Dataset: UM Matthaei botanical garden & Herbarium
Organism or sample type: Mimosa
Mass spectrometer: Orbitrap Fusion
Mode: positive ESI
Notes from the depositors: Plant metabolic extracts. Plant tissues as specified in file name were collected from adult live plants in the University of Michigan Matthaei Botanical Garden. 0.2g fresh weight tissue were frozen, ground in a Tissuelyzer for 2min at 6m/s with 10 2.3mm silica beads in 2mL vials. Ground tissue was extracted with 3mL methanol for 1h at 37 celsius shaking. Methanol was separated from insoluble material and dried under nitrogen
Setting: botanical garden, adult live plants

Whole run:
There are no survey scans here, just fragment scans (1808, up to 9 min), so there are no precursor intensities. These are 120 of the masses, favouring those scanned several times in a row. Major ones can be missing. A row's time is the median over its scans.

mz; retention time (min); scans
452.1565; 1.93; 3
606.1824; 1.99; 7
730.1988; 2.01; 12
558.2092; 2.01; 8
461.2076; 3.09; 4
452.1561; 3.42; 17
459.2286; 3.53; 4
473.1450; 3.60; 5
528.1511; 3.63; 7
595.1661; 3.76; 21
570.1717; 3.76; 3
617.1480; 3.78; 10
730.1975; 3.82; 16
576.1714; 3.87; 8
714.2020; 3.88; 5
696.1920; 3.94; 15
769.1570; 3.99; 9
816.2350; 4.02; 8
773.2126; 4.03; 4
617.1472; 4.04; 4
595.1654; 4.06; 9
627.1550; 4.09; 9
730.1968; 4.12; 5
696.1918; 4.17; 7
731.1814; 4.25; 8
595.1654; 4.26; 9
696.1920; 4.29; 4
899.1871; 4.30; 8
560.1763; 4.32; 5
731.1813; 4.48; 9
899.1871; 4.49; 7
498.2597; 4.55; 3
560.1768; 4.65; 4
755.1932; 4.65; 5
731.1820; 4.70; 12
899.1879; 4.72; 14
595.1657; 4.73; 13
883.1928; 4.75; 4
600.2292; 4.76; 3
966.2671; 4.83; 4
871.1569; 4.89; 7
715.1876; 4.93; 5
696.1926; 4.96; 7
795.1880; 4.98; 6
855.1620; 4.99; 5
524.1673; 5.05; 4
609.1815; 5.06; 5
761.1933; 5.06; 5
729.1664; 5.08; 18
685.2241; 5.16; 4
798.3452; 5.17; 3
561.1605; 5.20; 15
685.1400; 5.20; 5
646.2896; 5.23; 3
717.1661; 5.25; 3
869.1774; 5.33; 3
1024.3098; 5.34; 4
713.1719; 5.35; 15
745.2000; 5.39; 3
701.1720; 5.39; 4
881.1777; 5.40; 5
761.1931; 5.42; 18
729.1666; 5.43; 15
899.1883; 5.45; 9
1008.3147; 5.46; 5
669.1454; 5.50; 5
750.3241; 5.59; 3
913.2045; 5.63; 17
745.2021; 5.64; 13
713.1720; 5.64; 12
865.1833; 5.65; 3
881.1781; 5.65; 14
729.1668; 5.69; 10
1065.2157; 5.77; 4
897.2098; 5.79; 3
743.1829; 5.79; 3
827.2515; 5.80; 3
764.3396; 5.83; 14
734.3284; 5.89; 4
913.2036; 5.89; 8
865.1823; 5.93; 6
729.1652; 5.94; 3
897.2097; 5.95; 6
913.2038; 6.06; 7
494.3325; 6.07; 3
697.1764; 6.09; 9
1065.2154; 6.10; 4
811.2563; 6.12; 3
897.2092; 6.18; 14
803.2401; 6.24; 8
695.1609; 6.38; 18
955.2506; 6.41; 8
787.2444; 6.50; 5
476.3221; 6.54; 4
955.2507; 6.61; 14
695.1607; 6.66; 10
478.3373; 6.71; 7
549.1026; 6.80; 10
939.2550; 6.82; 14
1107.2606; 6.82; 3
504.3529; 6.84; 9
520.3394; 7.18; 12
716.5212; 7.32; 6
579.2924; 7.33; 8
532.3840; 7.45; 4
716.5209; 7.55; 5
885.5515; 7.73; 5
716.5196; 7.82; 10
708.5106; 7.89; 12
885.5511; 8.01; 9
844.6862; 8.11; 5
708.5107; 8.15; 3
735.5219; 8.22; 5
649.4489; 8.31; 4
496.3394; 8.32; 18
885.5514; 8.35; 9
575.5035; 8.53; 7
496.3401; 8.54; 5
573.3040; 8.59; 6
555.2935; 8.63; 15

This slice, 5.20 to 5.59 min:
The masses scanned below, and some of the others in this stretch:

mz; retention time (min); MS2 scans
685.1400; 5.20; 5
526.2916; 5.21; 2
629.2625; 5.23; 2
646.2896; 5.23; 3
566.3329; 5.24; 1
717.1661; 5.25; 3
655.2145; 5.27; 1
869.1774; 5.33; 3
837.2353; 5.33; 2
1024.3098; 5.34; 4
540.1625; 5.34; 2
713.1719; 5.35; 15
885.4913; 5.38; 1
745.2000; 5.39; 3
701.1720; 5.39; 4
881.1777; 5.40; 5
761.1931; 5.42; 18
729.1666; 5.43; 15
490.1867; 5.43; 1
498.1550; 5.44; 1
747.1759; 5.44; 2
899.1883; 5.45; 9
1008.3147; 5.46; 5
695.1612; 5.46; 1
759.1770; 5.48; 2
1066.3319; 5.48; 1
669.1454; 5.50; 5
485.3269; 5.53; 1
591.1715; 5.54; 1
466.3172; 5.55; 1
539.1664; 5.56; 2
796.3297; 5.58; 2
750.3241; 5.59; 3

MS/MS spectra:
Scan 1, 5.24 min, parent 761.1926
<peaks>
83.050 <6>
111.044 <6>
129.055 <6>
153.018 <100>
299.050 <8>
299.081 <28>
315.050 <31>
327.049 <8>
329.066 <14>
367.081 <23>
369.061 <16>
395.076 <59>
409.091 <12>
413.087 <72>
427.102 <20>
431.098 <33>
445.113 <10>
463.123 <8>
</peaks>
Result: Ion C35H37O19+, likely [M+H]+ of C35H36O19; structure open. (p = 0.92).
Assigned peaks:
  m/z 445.113 C22H21O10+
  m/z 431.098 C21H19O10+
  m/z 427.102 C22H19O9+
  m/z 413.087 C21H17O9+
  m/z 409.091 C22H17O8+
  m/z 395.076 C21H15O8+
  m/z 369.061 C19H13O8+
  m/z 329.066 C17H13O7+
  m/z 129.055 C6H9O3+
  m/z 111.044 C6H7O2+
  m/z 83.050 C5H7O+

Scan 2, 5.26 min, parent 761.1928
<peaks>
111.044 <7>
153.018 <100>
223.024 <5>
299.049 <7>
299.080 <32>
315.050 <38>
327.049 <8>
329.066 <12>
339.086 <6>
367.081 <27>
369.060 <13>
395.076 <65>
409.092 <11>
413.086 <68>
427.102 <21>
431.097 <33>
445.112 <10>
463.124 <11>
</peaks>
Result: Ion C35H37O19+, likely [M+H]+ of C35H36O19; structure open.

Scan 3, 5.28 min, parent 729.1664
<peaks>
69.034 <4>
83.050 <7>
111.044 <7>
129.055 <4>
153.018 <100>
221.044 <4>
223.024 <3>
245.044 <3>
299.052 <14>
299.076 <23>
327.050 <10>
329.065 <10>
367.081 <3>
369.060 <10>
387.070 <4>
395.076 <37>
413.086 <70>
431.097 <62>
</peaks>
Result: Ion C34H33O18+, likely [M+H]+ of C34H32O18; structure open. (p = 0.86). Likely class: Flavonoids.
Assigned peaks:
  m/z 431.097 C21H19O10+
  m/z 413.086 C21H17O9+
  m/z 395.076 C21H15O8+
  m/z 327.050 C17H11O7+
  m/z 299.076 C13H15O8+
  m/z 129.055 C6H9O3+
  m/z 111.044 C6H7O2+
  m/z 83.050 C5H7O+

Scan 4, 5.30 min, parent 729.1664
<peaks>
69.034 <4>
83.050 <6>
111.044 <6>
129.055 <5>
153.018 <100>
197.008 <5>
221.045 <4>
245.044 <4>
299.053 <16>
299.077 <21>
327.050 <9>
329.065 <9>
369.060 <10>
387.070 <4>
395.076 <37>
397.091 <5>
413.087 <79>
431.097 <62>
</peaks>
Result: Ion C34H33O18+, likely [M+H]+ of C34H32O18; structure open. (p = 0.86).
Assigned peaks:
  m/z 431.097 C21H19O10+
  m/z 413.087 C21H17O9+
  m/z 395.076 C21H15O8+
  m/z 329.065 C17H13O7+
  m/z 327.050 C17H11O7+
  m/z 299.077 C13H15O8+
  m/z 221.045 C11H9O5+
  m/z 197.008 C8H5O6+
  m/z 129.055 C6H9O3+
  m/z 111.044 C6H7O2+
  m/z 83.050 C5H7O+

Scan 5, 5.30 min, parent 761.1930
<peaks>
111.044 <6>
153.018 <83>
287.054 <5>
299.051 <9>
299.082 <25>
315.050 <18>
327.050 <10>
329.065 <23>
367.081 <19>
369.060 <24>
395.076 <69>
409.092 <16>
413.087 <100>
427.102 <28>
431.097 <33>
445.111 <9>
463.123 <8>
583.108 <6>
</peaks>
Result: Ion C35H37O19+, likely [M+H]+ of C35H36O19; structure open. (p = 0.92).
Assigned peaks:
  m/z 583.108 C28H23O14+
  m/z 463.123 C22H23O11+
  m/z 431.097 C21H19O10+
  m/z 427.102 C22H19O9+
  m/z 413.087 C21H17O9+
  m/z 409.092 C22H17O8+
  m/z 395.076 C21H15O8+
  m/z 327.050 C17H11O7+
  m/z 315.050 C16H11O7+
  m/z 111.044 C6H7O2+

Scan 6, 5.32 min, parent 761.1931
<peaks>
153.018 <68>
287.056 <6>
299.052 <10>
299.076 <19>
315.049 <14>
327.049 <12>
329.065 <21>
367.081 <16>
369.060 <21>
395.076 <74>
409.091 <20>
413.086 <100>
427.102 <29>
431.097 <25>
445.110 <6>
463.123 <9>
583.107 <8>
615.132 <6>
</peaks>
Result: Ion C35H37O19+, likely [M+H]+ of C35H36O19; structure open. (p = 0.92). Likely class: Flavonoids.
Assigned peaks:
  m/z 431.097 C21H19O10+
  m/z 427.102 C22H19O9+
  m/z 413.086 C21H17O9+
  m/z 409.091 C22H17O8+
  m/z 395.076 C21H15O8+
  m/z 369.060 C19H13O8+
  m/z 367.081 C20H15O7+
  m/z 329.065 C17H13O7+
  m/z 299.076 C13H15O8+
  m/z 287.056 C15H11O6+

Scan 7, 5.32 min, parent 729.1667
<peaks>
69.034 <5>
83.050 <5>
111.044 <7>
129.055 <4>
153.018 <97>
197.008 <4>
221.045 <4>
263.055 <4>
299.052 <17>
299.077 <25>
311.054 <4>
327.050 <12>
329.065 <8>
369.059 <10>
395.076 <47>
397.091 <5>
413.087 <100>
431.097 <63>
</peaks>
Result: Ion C34H33O18+, likely [M+H]+ of C34H32O18; structure open. (p = 0.86). Likely class: Flavonoids.
Assigned peaks:
  m/z 431.097 C21H19O10+
  m/z 413.087 C21H17O9+
  m/z 395.076 C21H15O8+
  m/z 327.050 C17H11O7+
  m/z 299.077 C13H15O8+
  m/z 221.045 C11H9O5+
  m/z 197.008 C8H5O6+
  m/z 129.055 C6H9O3+
  m/z 111.044 C6H7O2+
  m/z 83.050 C5H7O+
  m/z 69.034 C4H5O+

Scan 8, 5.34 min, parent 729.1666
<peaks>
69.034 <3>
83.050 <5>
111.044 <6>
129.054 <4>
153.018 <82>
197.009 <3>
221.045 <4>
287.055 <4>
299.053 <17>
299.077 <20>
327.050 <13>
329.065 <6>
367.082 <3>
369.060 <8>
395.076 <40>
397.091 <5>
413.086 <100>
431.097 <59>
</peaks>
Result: Ion C34H33O18+, likely [M+H]+ of C34H32O18; structure open. (p = 0.86). Likely class: Flavonoids.
Assigned peaks:
  m/z 431.097 C21H19O10+
  m/z 413.086 C21H17O9+
  m/z 397.091 C21H17O8+
  m/z 395.076 C21H15O8+
  m/z 327.050 C17H11O7+
  m/z 299.077 C13H15O8+
  m/z 287.055 C15H11O6+
  m/z 129.054 C6H9O3+
  m/z 111.044 C6H7O2+
  m/z 83.050 C5H7O+

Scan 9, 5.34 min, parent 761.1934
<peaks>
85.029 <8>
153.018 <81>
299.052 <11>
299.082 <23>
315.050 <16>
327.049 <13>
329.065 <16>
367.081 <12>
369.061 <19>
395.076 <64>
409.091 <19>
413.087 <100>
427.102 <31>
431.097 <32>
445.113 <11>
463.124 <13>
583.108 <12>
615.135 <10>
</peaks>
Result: Ion C35H37O19+, likely [M+H]+ of C35H36O19; structure open. (p = 0.92). Likely class: Flavonoids.
Assigned peaks:
  m/z 615.135 C29H27O15+
  m/z 583.108 C28H23O14+
  m/z 463.124 C22H23O11+
  m/z 445.113 C22H21O10+
  m/z 431.097 C21H19O10+
  m/z 427.102 C22H19O9+
  m/z 413.087 C21H17O9+
  m/z 395.076 C21H15O8+
  m/z 369.061 C19H13O8+
  m/z 367.081 C20H15O7+
  m/z 329.065 C17H13O7+
  m/z 315.050 C16H11O7+
  m/z 85.029 C4H5O2+

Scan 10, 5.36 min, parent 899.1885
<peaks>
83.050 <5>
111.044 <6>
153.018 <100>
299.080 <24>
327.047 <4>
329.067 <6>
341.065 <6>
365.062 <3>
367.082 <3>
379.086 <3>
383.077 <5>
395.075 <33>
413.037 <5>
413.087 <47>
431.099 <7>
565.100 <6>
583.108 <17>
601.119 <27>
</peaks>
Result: Ion C41H39O23+, likely [M+H]+ of C41H38O23; structure open. (p = 0.93).
Assigned peaks:
  m/z 601.119 C28H25O15+
  m/z 565.100 C28H21O13+
  m/z 431.099 C21H19O10+
  m/z 413.087 C21H17O9+
  m/z 413.037 C16H13O13+
  m/z 383.077 C20H15O8+
  m/z 329.067 C17H13O7+
  m/z 111.044 C6H7O2+
  m/z 83.050 C5H7O+

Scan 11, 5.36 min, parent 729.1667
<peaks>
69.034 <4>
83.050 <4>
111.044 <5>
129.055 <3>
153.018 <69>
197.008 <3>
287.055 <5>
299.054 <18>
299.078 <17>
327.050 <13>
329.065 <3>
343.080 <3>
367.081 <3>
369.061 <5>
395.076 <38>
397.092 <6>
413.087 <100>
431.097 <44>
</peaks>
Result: Ion C34H33O18+, likely [M+H]+ of C34H32O18; structure open. (p = 0.86). Likely class: Flavonoids.
Assigned peaks:
  m/z 431.097 C21H19O10+
  m/z 413.087 C21H17O9+
  m/z 397.092 C21H17O8+
  m/z 395.076 C21H15O8+
  m/z 369.061 C19H13O8+
  m/z 327.050 C17H11O7+
  m/z 299.078 C13H15O8+
  m/z 287.055 C15H11O6+
  m/z 111.044 C6H7O2+
  m/z 83.050 C5H7O+

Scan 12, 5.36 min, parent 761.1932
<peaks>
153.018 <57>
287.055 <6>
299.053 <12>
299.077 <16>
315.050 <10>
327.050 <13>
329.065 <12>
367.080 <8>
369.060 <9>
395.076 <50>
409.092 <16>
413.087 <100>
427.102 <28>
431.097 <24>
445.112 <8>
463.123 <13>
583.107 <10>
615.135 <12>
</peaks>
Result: Ion C35H37O19+, likely [M+H]+ of C35H36O19; structure open. (p = 0.92). Likely class: Flavonoids.
Assigned peaks:
  m/z 615.135 C29H27O15+
  m/z 463.123 C22H23O11+
  m/z 431.097 C21H19O10+
  m/z 427.102 C22H19O9+
  m/z 413.087 C21H17O9+
  m/z 409.092 C22H17O8+
  m/z 395.076 C21H15O8+
  m/z 329.065 C17H13O7+
  m/z 327.050 C17H11O7+
  m/z 315.050 C16H11O7+
  m/z 299.077 C13H15O8+
  m/z 287.055 C15H11O6+

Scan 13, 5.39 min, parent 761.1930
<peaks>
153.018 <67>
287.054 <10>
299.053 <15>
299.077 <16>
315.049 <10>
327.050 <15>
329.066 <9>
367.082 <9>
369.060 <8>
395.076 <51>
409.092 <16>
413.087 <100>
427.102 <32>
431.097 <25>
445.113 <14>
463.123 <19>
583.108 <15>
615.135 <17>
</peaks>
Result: Ion C35H37O19+, likely [M+H]+ of C35H36O19; structure open. (p = 0.91). Likely class: Flavonoids.
Assigned peaks:
  m/z 615.135 C29H27O15+
  m/z 445.113 C22H21O10+
  m/z 431.097 C21H19O10+
  m/z 427.102 C22H19O9+
  m/z 413.087 C21H17O9+
  m/z 409.092 C22H17O8+
  m/z 395.076 C21H15O8+
  m/z 369.060 C19H13O8+
  m/z 367.082 C20H15O7+
  m/z 329.066 C17H13O7+
  m/z 327.050 C17H11O7+
  m/z 299.077 C13H15O8+

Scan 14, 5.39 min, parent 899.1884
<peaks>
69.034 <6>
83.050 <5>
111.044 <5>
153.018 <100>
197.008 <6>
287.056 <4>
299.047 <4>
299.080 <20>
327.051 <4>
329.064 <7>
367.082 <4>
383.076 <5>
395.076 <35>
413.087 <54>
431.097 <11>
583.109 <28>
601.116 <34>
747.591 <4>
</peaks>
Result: Ion C41H39O23+, likely [M+H]+ of C41H38O23; structure open. (p = 0.93). Likely class: Flavonoids.
Assigned peaks:
  m/z 583.109 C28H23O14+
  m/z 413.087 C21H17O9+
  m/z 395.076 C21H15O8+
  m/z 383.076 C20H15O8+
  m/z 367.082 C20H15O7+
  m/z 287.056 C15H11O6+
  m/z 111.044 C6H7O2+
  m/z 83.050 C5H7O+
  m/z 69.034 C4H5O+

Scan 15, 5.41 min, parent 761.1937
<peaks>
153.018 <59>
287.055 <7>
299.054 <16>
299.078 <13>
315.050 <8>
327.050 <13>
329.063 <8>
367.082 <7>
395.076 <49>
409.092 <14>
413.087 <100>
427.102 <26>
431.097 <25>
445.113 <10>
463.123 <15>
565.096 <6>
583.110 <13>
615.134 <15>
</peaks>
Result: Ion C35H37O19+, likely [M+H]+ of C35H36O19; structure open. (p = 0.92).
Assigned peaks:
  m/z 615.134 C29H27O15+
  m/z 583.110 C28H23O14+
  m/z 463.123 C22H23O11+
  m/z 445.113 C22H21O10+
  m/z 431.097 C21H19O10+
  m/z 427.102 C22H19O9+
  m/z 413.087 C21H17O9+
  m/z 409.092 C22H17O8+
  m/z 395.076 C21H15O8+
  m/z 367.082 C20H15O7+
  m/z 327.050 C17H11O7+
  m/z 315.050 C16H11O7+
  m/z 299.078 C13H15O8+
  m/z 287.055 C15H11O6+

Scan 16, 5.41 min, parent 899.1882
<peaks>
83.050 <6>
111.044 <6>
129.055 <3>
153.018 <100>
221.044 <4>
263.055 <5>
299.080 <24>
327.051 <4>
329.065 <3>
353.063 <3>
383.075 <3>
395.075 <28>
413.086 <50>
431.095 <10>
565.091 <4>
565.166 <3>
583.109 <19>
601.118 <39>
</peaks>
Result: Ion C41H39O23+, likely [M+H]+ of C41H38O23; structure open. (p = 0.93). Likely class: Flavonoids.
Assigned peaks:
  m/z 601.118 C28H25O15+
  m/z 583.109 C28H23O14+
  m/z 327.051 C17H11O7+
  m/z 263.055 C13H11O6+
  m/z 111.044 C6H7O2+
  m/z 83.050 C5H7O+

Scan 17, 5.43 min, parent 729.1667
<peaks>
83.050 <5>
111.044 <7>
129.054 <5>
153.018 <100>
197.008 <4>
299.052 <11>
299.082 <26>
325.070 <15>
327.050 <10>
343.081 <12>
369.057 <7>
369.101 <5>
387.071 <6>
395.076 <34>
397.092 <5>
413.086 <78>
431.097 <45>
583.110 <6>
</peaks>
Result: Ion C34H33O18+, likely [M+H]+ of C34H32O18; structure open. (p = 0.86). Likely class: Flavonoids.
Assigned peaks:
  m/z 583.110 C28H23O14+
  m/z 431.097 C21H19O10+
  m/z 413.086 C21H17O9+
  m/z 397.092 C21H17O8+
  m/z 395.076 C21H15O8+
  m/z 387.071 C19H15O9+
  m/z 343.081 C18H15O7+
  m/z 327.050 C17H11O7+
  m/z 325.070 C18H13O6+
  m/z 197.008 C8H5O6+
  m/z 129.054 C6H9O3+
  m/z 111.044 C6H7O2+
  m/z 83.050 C5H7O+

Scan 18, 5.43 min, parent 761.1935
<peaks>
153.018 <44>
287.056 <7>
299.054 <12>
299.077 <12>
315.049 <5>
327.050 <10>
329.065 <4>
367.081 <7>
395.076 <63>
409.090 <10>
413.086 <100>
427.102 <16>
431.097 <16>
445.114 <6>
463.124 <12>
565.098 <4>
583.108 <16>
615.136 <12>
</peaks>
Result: Ion C35H37O19+, likely [M+H]+ of C35H36O19; structure open. (p = 0.92). Likely class: Flavonoids.
Assigned peaks:
  m/z 615.136 C29H27O15+
  m/z 565.098 C28H21O13+
  m/z 463.124 C22H23O11+
  m/z 445.114 C22H21O10+
  m/z 427.102 C22H19O9+
  m/z 395.076 C21H15O8+
  m/z 327.050 C17H11O7+
  m/z 299.077 C13H15O8+
  m/z 287.056 C15H11O6+

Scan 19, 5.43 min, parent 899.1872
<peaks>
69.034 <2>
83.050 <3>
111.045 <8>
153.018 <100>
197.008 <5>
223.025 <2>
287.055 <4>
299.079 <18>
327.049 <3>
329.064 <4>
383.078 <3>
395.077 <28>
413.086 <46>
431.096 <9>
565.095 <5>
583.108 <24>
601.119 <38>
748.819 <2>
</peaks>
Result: Ion C41H39O23+, likely [M+H]+ of C41H38O23; structure open. (p = 0.94). Likely class: Flavonoids.
Assigned peaks:
  m/z 601.119 C28H25O15+
  m/z 413.086 C21H17O9+
  m/z 395.077 C21H15O8+
  m/z 197.008 C8H5O6+
  m/z 111.045 C6H7O2+

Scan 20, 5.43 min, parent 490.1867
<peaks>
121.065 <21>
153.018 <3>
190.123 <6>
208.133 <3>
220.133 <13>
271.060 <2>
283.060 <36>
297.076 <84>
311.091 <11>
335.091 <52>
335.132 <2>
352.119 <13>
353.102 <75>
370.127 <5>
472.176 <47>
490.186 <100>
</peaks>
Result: Best ion formula, uncertain: C23H33NNaO7S+. This ion alone may not settle the call. (p = 0.75).
Assigned peaks:
  m/z 490.186 C23H33NNaO7S+ precursor
  m/z 370.127 C18H21NNaO6+
  m/z 352.119 C15H23NNaO5S+
  m/z 311.091 C16H16NaO5+
  m/z 297.076 C15H14NaO5+
  m/z 283.060 C14H12NaO5+
  m/z 190.123 C12H16NO+
  m/z 121.065 C8H9O+

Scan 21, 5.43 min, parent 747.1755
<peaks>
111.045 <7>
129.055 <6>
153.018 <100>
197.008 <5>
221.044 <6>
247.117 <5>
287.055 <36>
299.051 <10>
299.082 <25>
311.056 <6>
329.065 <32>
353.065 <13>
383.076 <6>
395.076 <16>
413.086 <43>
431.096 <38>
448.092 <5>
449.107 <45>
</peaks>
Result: Ion C34H35O19+, likely [M+H]+ of C34H34O19; structure open.

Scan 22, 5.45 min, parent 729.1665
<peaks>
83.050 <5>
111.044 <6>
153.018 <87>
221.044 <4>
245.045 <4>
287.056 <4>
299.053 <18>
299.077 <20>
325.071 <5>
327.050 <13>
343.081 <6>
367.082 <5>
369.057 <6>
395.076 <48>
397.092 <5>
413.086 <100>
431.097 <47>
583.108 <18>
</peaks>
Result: Ion C34H33O18+, likely [M+H]+ of C34H32O18; structure open. (p = 0.86). Likely class: Flavonoids.
Assigned peaks:
  m/z 583.108 C28H23O14+
  m/z 431.097 C21H19O10+
  m/z 413.086 C21H17O9+
  m/z 397.092 C21H17O8+
  m/z 395.076 C21H15O8+
  m/z 367.082 C20H15O7+
  m/z 343.081 C18H15O7+
  m/z 327.050 C17H11O7+
  m/z 325.071 C18H13O6+
  m/z 299.077 C13H15O8+
  m/z 287.056 C15H11O6+
  m/z 245.045 C13H9O5+
  m/z 111.044 C6H7O2+
  m/z 83.050 C5H7O+

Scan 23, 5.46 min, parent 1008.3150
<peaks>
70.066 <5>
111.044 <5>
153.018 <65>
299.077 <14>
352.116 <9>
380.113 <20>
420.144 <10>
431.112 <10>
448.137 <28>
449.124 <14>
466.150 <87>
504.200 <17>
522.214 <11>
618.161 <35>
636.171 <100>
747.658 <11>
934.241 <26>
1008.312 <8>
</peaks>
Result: Low-mass fragments fit 111.044 C6H7O2+, 70.066 C4H8N+.

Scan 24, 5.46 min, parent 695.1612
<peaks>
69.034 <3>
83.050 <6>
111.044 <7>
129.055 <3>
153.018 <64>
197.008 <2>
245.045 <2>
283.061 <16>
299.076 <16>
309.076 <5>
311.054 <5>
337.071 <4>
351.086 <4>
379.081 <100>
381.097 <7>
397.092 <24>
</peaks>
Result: Best ion formula, uncertain: C34H31O16+. This ion alone may not settle the call. (p = 0.87).
Assigned peaks:
  m/z 397.092 C21H17O8+
  m/z 381.097 C21H17O7+
  m/z 379.081 C21H15O7+
  m/z 309.076 C18H13O5+
  m/z 299.076 C13H15O8+
  m/z 283.061 C16H11O5+
  m/z 111.044 C6H7O2+
  m/z 83.050 C5H7O+

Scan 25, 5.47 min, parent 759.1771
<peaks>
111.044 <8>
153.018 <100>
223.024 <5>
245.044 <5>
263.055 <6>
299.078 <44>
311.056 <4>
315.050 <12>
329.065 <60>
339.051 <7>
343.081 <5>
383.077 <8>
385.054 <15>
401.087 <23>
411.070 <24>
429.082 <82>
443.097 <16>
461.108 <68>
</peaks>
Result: Low-mass fragments fit 111.044 C6H7O2+. Tentative formulas, best first: C36H39O14S2+ 0.21; C33H36NaO19+ 0.15.

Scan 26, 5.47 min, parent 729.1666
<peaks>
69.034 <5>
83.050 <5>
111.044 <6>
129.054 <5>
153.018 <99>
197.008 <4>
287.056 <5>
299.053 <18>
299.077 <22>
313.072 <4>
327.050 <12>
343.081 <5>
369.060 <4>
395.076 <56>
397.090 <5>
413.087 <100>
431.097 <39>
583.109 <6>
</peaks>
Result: Ion C34H33O18+, likely [M+H]+ of C34H32O18; structure open. (p = 0.86). Likely class: Flavonoids.
Assigned peaks:
  m/z 583.109 C28H23O14+
  m/z 431.097 C21H19O10+
  m/z 413.087 C21H17O9+
  m/z 395.076 C21H15O8+
  m/z 327.050 C17H11O7+
  m/z 313.072 C17H13O6+
  m/z 299.077 C13H15O8+
  m/z 287.056 C15H11O6+
  m/z 197.008 C8H5O6+
  m/z 129.054 C6H9O3+
  m/z 111.044 C6H7O2+
  m/z 83.050 C5H7O+
  m/z 69.034 C4H5O+

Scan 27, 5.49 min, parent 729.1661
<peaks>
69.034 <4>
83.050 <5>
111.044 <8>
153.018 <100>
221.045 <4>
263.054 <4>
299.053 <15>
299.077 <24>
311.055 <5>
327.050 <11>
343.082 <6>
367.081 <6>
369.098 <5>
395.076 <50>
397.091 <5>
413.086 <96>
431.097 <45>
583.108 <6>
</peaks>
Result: Ion C34H33O18+, likely [M+H]+ of C34H32O18; structure open. (p = 0.86).
Assigned peaks:
  m/z 583.108 C28H23O14+
  m/z 431.097 C21H19O10+
  m/z 413.086 C21H17O9+
  m/z 395.076 C21H15O8+
  m/z 369.098 C20H17O7+
  m/z 343.082 C18H15O7+
  m/z 327.050 C17H11O7+
  m/z 299.077 C13H15O8+
  m/z 221.045 C11H9O5+
  m/z 111.044 C6H7O2+
  m/z 83.050 C5H7O+
  m/z 69.034 C4H5O+

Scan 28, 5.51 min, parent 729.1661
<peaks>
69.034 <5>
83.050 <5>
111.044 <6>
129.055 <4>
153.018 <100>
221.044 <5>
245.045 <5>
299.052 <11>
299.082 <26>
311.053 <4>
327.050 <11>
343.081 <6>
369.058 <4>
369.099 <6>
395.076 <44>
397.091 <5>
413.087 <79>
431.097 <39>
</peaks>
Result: Ion C34H33O18+, likely [M+H]+ of C34H32O18; structure open. (p = 0.86). Likely class: Flavonoids.
Assigned peaks:
  m/z 431.097 C21H19O10+
  m/z 413.087 C21H17O9+
  m/z 369.099 C20H17O7+
  m/z 343.081 C18H15O7+
  m/z 327.050 C17H11O7+
  m/z 245.045 C13H9O5+
  m/z 221.044 C11H9O5+
  m/z 129.055 C6H9O3+
  m/z 111.044 C6H7O2+
  m/z 83.050 C5H7O+
  m/z 69.034 C4H5O+

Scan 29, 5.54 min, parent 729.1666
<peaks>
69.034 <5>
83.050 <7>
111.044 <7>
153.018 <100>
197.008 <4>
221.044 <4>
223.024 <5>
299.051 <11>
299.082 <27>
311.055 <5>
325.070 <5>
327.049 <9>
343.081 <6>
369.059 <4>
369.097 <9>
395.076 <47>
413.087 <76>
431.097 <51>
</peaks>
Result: Ion C34H33O18+, likely [M+H]+ of C34H32O18; structure open. (p = 0.86).
Assigned peaks:
  m/z 431.097 C21H19O10+
  m/z 413.087 C21H17O9+
  m/z 395.076 C21H15O8+
  m/z 369.097 C20H17O7+
  m/z 343.081 C18H15O7+
  m/z 311.055 C17H11O6+
  m/z 223.024 C10H7O6+
  m/z 197.008 C8H5O6+
  m/z 111.044 C6H7O2+
  m/z 83.050 C5H7O+
  m/z 69.034 C4H5O+

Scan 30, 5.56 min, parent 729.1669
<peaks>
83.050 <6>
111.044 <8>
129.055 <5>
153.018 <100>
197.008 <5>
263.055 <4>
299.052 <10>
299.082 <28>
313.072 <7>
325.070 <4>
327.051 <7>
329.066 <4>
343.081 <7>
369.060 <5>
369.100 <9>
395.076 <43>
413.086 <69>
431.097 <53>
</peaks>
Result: Ion C34H33O18+, likely [M+H]+ of C34H32O18; structure open. (p = 0.86). Likely class: Flavonoids.
Assigned peaks:
  m/z 431.097 C21H19O10+
  m/z 413.086 C21H17O9+
  m/z 395.076 C21H15O8+
  m/z 343.081 C18H15O7+
  m/z 329.066 C17H13O7+
  m/z 327.051 C17H11O7+
  m/z 313.072 C17H13O6+
  m/z 197.008 C8H5O6+
  m/z 129.055 C6H9O3+
  m/z 111.044 C6H7O2+
  m/z 83.050 C5H7O+

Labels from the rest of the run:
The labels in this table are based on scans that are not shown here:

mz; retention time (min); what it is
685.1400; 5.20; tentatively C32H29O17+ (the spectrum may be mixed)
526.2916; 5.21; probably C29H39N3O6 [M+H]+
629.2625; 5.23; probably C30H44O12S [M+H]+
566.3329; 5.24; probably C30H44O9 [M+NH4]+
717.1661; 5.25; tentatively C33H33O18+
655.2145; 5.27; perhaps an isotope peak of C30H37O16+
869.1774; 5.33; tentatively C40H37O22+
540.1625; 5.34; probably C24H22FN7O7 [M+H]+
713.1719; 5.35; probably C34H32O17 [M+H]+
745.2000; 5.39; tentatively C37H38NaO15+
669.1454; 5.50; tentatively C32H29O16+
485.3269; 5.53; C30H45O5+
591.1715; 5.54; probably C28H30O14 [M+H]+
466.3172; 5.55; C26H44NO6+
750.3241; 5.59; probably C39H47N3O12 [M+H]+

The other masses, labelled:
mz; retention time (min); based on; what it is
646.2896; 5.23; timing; probably [M+NH4]+ of the molecule that gives 629.2625 (C30H44O12S)
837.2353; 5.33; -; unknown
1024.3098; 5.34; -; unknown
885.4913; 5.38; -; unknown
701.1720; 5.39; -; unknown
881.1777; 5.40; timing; probably [M+H-H2O]+ of the molecule that gives 899.1883 (C41H38O23)
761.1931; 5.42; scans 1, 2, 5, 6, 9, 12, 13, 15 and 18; probably C35H36O19 [M+H]+
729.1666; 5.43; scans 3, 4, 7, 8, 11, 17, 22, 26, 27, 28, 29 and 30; probably C34H32O18 [M+H]+
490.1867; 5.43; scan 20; tentatively C23H33NNaO7S+
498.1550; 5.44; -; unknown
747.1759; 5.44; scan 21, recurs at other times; probably C34H34O19 [M+H]+ (perhaps background, or a peak's tail)
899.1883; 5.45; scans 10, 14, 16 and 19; probably C41H38O23 [M+H]+
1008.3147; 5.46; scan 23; unknown
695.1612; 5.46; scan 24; tentatively C34H31O16+
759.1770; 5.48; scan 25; unknown
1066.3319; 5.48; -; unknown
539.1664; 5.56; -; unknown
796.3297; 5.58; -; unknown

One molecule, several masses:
- At 5.23 min, 2 masses probably come from one molecule, C30H44O12S: 629.2625 [M+H]+ and 646.2896 [M+NH4]+.
- At 5.45 min, 2 masses probably come from one molecule, C41H38O23: 899.1883 [M+H]+ and 881.1777 [M+H-H2O]+.